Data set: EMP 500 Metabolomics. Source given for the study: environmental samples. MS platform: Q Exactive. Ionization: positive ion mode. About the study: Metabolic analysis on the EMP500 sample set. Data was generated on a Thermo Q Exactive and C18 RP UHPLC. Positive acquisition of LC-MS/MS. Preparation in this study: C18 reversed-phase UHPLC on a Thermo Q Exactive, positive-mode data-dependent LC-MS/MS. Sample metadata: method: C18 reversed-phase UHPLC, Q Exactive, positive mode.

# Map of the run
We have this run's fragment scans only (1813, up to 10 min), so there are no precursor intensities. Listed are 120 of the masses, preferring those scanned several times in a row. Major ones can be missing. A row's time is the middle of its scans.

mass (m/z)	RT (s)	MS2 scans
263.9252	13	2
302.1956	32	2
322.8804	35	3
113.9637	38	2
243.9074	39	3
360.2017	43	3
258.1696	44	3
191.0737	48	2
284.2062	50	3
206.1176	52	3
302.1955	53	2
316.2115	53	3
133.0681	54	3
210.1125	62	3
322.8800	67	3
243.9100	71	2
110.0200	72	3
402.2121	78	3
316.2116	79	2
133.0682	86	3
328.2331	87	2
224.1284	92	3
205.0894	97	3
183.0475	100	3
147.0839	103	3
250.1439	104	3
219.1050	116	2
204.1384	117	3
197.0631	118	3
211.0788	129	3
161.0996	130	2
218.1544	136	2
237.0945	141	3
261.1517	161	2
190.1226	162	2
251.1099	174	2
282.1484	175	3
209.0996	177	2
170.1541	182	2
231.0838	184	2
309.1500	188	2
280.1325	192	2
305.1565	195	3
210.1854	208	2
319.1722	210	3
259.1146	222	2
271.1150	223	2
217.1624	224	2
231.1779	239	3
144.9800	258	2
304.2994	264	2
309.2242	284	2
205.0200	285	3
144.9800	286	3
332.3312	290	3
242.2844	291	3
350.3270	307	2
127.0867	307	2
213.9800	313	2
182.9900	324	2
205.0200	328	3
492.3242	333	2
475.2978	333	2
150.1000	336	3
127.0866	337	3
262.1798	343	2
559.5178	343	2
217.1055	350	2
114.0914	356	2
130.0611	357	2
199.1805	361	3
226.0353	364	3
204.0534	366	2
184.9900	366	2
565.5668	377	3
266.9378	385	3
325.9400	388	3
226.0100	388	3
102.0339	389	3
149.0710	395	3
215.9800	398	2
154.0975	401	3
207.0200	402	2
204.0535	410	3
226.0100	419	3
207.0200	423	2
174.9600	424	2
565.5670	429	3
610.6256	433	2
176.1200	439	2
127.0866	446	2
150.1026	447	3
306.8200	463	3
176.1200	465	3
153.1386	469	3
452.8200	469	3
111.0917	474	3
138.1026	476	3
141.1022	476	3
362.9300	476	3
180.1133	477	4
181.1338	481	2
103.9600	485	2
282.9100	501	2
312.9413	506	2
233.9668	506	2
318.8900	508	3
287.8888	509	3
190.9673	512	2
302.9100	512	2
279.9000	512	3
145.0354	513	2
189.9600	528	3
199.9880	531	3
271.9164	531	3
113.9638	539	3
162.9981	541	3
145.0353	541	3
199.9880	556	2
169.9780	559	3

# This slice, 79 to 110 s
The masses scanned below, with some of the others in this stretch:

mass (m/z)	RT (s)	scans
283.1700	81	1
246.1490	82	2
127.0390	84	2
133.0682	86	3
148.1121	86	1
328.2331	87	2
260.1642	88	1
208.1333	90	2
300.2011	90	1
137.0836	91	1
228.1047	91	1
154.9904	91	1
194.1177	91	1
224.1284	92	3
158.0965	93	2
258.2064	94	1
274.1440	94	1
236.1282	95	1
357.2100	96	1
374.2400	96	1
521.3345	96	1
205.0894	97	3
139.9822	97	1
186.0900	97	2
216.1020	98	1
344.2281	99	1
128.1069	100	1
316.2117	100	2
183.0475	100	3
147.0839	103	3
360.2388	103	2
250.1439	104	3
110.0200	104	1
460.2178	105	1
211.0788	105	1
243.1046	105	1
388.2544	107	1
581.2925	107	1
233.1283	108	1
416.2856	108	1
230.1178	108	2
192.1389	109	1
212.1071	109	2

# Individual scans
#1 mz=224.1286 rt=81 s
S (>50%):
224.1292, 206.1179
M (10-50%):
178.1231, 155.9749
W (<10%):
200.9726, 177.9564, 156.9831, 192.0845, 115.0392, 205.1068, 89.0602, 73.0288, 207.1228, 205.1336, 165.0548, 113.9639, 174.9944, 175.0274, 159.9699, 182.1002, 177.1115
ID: Ion formula C12H18NO3+; adduct and structure open.
Fragment ions: 115.0392: C5H7O3+; 178.1231: C11H16NO+ (CH2O2 lost); 206.1179: C12H16NO2+ (H2O lost); 224.1292: precursor

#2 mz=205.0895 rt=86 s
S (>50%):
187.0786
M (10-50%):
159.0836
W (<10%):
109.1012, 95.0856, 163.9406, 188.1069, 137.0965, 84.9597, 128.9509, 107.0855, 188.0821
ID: Likely formula C9H16O3S ([M+H]+, ion C9H17O3S+).
Fragment ions: 95.0856: C7H11+; 109.1012: C8H13+ (CH4O3S lost); 159.0836: C8H15OS+ (CH2O2 lost); 187.0786: C9H15O2S+ (H2O lost)

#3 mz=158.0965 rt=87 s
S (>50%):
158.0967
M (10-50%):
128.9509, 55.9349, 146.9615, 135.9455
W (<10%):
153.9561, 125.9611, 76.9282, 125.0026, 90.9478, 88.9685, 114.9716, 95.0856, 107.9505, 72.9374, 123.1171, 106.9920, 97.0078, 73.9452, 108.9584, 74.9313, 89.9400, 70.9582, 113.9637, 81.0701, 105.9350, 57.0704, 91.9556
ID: Unknown.

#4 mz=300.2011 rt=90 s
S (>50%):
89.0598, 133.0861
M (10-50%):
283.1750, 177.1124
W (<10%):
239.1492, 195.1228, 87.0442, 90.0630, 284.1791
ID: Best structure, with high confidence: Hexaethylene glycol, OCCOCCOCCOCCOCCOCCO (C12H26O7, [M+NH4]+). Class: Organooxygen compounds.
Ranked candidates for C12H26O7 [M+NH4]+: Hexaethylene glycol, OCCOCCOCCOCCOCCOCCO (0.95); something else (0.05)
Fragment ions: 89.0598: C4H9O2+ (*CCOCCO); 133.0861: C6H13O3+ (*CCOCCOCCO); 283.1750: C12H27O7+ (NH3 lost)

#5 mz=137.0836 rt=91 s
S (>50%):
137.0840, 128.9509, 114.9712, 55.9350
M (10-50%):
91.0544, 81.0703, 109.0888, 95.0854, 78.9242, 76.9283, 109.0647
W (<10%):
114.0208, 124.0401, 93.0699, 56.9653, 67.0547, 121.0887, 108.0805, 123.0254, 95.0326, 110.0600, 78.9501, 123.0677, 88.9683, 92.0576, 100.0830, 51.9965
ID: Losses from the precursor: CO to 109.0888. By mass alone: 108.0805 C7H10N+, 95.0854 C7H11+, 93.0699 C7H9+, 91.0544 C7H7+, 81.0703 C6H9+, 67.0547 C5H7+. Commonly read as 91.0544 (benzyl or tropylium), though other structures fit.

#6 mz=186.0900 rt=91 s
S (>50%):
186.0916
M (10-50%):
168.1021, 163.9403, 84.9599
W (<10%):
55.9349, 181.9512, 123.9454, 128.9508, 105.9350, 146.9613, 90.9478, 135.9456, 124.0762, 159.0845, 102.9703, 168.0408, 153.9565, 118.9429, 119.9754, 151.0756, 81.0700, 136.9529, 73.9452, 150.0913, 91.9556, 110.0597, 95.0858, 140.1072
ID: By mass alone: 124.0762 C7H10NO+, 95.0858 C7H11+, 81.0700 C6H9+.

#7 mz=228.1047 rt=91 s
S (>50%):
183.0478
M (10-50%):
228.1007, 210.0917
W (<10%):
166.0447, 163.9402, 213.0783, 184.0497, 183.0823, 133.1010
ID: Ranked ion formulas (unconfirmed): C11H18NO2S+, score 0.73. The first would be C11H17NO2S as [M+H]+. Losses from the precursor: C2H7N to 183.0478.

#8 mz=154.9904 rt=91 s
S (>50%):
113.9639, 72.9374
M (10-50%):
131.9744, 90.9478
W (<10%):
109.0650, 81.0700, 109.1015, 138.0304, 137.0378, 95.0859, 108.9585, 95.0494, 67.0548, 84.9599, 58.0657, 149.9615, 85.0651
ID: Reads as inorganic or metal-containing ion.

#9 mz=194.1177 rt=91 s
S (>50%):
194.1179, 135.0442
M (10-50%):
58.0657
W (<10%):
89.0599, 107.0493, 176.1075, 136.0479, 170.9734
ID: Likely formula C11H16NO2 ([M]+, ion C11H16NO2+).
Ranked candidates for C11H16NO2 [M]+: (4-carboxyphenyl)methyl-trimethylazanium, C[N+](C)(C)Cc1ccc(C(=O)O)cc1 (0.57); (3-carboxyphenyl)methyl-trimethylazanium, C[N+](C)(C)Cc1cccc(C(=O)O)c1 (0.06); something else (0.37)
Fragment ions: 58.0657: C3H8N+; 107.0493: C7H7O+ (C4H9NO lost); 135.0442: C8H7O2+ (C3H9N lost); 176.1075: C11H14NO+ (H2O lost); 194.1179: precursor

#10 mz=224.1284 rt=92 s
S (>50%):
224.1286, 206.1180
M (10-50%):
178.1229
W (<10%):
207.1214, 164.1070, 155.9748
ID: Ion formula C12H18NO3+; adduct and structure open.
Fragment ions: 178.1229: C11H16NO+ (CH2O2 lost); 206.1180: C12H16NO2+ (H2O lost); 224.1286: precursor

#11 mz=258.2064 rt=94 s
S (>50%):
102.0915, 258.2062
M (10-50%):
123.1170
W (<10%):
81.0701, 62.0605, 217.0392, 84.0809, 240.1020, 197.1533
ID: Likely formula C14H27NO3 ([M+H]+, ion C14H28NO3+).
Ranked candidates for C14H27NO3 [M+H]+: CCC(=O)OC1CC(C)(C)N(CCO)C(C)(C)C1 (in silico) (0.06); CCOC(=O)C1CC(C)(C)N(CCO)C(C)(C)C1 (0.06); something else (0.88)
Fragment ions: 62.0605: C2H8NO+; 81.0701: C6H9+; 102.0915: C5H12NO+; 123.1170: C9H15+; 258.2062: precursor

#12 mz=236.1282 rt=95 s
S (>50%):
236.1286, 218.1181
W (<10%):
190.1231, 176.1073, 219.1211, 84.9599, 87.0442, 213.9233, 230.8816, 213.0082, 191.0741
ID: Likely formula C13H17NO3 ([M+H]+, ion C13H18NO3+).
Fragment ions: 87.0442: C4H7O2+; 176.1073: C11H14NO+ (C2H4O2 lost); 190.1231: C12H16NO+ (CH2O2 lost); 218.1181: C13H16NO2+ (H2O lost); 236.1286: precursor

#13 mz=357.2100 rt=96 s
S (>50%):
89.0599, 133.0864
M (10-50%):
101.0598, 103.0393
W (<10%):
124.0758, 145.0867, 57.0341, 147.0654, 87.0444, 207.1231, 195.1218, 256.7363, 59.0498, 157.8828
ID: Likely formula C15H32O9 ([M+H]+, ion C15H33O9+). Class: Glycerolipids.
Ranked candidates for C15H32O9 [M+H]+: 1,3-bis[2-[2-(2-hydroxyethoxy)ethoxy]ethoxy]propan-2-ol, OCCOCCOCCOCC(O)COCCOCCOCCO (0.10); OCCOCCOCCOCCOCC(O)COCCOCCO (in silico) (0.07); something else (0.83)
Fragment ions: 57.0341: C3H5O+; 59.0498: C3H7O+; 87.0444: C4H7O2+; 89.0599: C4H9O2+; 101.0598: C5H9O2+; 103.0393: C4H7O3+; 133.0864: C6H13O3+; 145.0867: C7H13O3+; 147.0654: C6H11O4+; 207.1231: C9H19O5+

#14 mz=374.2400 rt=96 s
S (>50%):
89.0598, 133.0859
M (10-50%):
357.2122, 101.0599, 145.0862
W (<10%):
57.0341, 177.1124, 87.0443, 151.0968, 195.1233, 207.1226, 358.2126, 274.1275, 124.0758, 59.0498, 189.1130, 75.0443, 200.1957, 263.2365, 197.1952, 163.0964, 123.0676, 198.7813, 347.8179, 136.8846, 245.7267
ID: Tentatively 1,3-bis[2-[2-(2-hydroxyethoxy)ethoxy]ethoxy]propan-2-ol, OCCOCCOCCOCC(O)COCCOCCOCCO or a related isomer (C15H32O9, [M+NH4]+). Class: Glycerolipids.
Ranked candidates for C15H32O9 [M+NH4]+: 1,3-bis[2-[2-(2-hydroxyethoxy)ethoxy]ethoxy]propan-2-ol, OCCOCCOCCOCC(O)COCCOCCOCCO (0.32); OCCOCCOCC(COCCOCCO)OCCOCCO (0.07); OCCOCCOCCOCCOCCOCCOCC(O)CO (0.04); something else (0.57)
Fragment ions: 57.0341: C3H5O+; 87.0443: C4H7O2+; 89.0598: C4H9O2+; 101.0599: C5H9O2+; 133.0859: C6H13O3+; 145.0862: C7H13O3+; 151.0968: C6H15O4+; 177.1124: C8H17O4+; 195.1233: C8H19O5+; 357.2122: C15H33O9+ (NH3 lost)

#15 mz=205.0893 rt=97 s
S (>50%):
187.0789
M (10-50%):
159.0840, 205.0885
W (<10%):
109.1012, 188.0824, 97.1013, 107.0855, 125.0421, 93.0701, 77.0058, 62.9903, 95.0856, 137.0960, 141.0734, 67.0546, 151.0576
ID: Ion formula C9H17O3S+; adduct and structure open.
Fragment ions: 97.1013: C7H13+; 109.1012: C8H13+ (CH4O3S lost); 159.0840: C8H15OS+ (CH2O2 lost); 187.0789: C9H15O2S+ (H2O lost); 205.0885: precursor

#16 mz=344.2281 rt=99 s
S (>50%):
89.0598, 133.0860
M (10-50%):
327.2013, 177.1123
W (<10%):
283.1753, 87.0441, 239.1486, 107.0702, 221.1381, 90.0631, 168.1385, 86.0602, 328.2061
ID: Best structure, with high confidence: heptaethylene glycol, OCCOCCOCCOCCOCCOCCOCCO (C14H30O8, [M+NH4]+). Class: Organooxygen compounds.
Ranked candidates for C14H30O8 [M+NH4]+: heptaethylene glycol, OCCOCCOCCOCCOCCOCCOCCO (0.96); something else (0.04)
Fragment ions: 89.0598: C4H9O2+ (*CCOCCO); 133.0860: C6H13O3+ (*CCOCCOCCO); 177.1123: C8H17O4+ (*CCOCCOCCOCCO); 327.2013: C14H31O8+ (NH3 lost)

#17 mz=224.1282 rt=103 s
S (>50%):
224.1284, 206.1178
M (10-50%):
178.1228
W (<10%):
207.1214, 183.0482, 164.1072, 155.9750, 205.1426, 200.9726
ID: Ion formula C12H18NO3+; adduct and structure open.
Fragment ions: 178.1228: C11H16NO+ (CH2O2 lost); 206.1178: C12H16NO2+ (H2O lost); 224.1284: precursor

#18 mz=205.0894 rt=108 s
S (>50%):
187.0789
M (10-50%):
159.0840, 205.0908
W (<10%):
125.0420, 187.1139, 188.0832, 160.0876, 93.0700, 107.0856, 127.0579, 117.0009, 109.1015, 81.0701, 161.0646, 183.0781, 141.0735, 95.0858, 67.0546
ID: Ion formula C9H17O3S+; adduct and structure open.
Fragment ions: 125.0420: C7H9S+; 159.0840: C8H15OS+ (CH2O2 lost); 187.0789: C9H15O2S+ (H2O lost); 205.0908: precursor

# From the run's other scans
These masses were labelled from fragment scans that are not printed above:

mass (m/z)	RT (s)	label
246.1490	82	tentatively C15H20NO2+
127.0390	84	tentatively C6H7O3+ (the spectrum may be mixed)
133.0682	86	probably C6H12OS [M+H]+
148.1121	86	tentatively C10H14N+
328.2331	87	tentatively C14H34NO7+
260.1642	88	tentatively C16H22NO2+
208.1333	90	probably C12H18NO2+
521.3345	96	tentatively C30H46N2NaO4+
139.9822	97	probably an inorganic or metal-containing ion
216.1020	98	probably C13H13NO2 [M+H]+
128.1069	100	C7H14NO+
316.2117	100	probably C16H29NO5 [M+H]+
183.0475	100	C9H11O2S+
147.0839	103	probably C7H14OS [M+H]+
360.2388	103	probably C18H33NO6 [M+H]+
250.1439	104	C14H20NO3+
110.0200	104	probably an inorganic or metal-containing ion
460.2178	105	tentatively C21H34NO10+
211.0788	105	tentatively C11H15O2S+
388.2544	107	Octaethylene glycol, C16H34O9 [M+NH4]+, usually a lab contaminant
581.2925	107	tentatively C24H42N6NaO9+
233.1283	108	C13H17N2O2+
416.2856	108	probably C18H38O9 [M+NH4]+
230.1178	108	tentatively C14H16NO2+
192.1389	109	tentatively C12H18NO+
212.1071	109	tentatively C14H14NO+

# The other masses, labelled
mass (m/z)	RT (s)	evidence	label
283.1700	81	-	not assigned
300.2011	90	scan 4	Hexaethylene glycol, C12H26O7 [M+NH4]+, usually a lab contaminant
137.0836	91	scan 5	not assigned
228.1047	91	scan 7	not assigned
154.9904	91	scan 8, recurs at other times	probably an inorganic or metal-containing ion (perhaps background, or a peak's tail)
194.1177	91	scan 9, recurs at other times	probably C11H16NO2 [M]+ (perhaps background, or a peak's tail)
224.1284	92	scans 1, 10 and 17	C12H18NO3+
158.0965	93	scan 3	not assigned
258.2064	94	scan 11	probably C14H27NO3 [M+H]+
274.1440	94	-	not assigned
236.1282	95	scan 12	probably C13H17NO3 [M+H]+
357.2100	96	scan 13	probably C15H32O9 [M+H]+
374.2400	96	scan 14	tentatively 1,3-bis[2-[2-(2-hydroxyethoxy)ethoxy]ethoxy]propan-2-ol or an isomer, C15H32O9 [M+NH4]+, usually a lab contaminant
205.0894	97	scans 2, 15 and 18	probably C9H16O3S [M+H]+
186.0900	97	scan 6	not assigned
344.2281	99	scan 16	heptaethylene glycol, C14H30O8 [M+NH4]+, usually a lab contaminant
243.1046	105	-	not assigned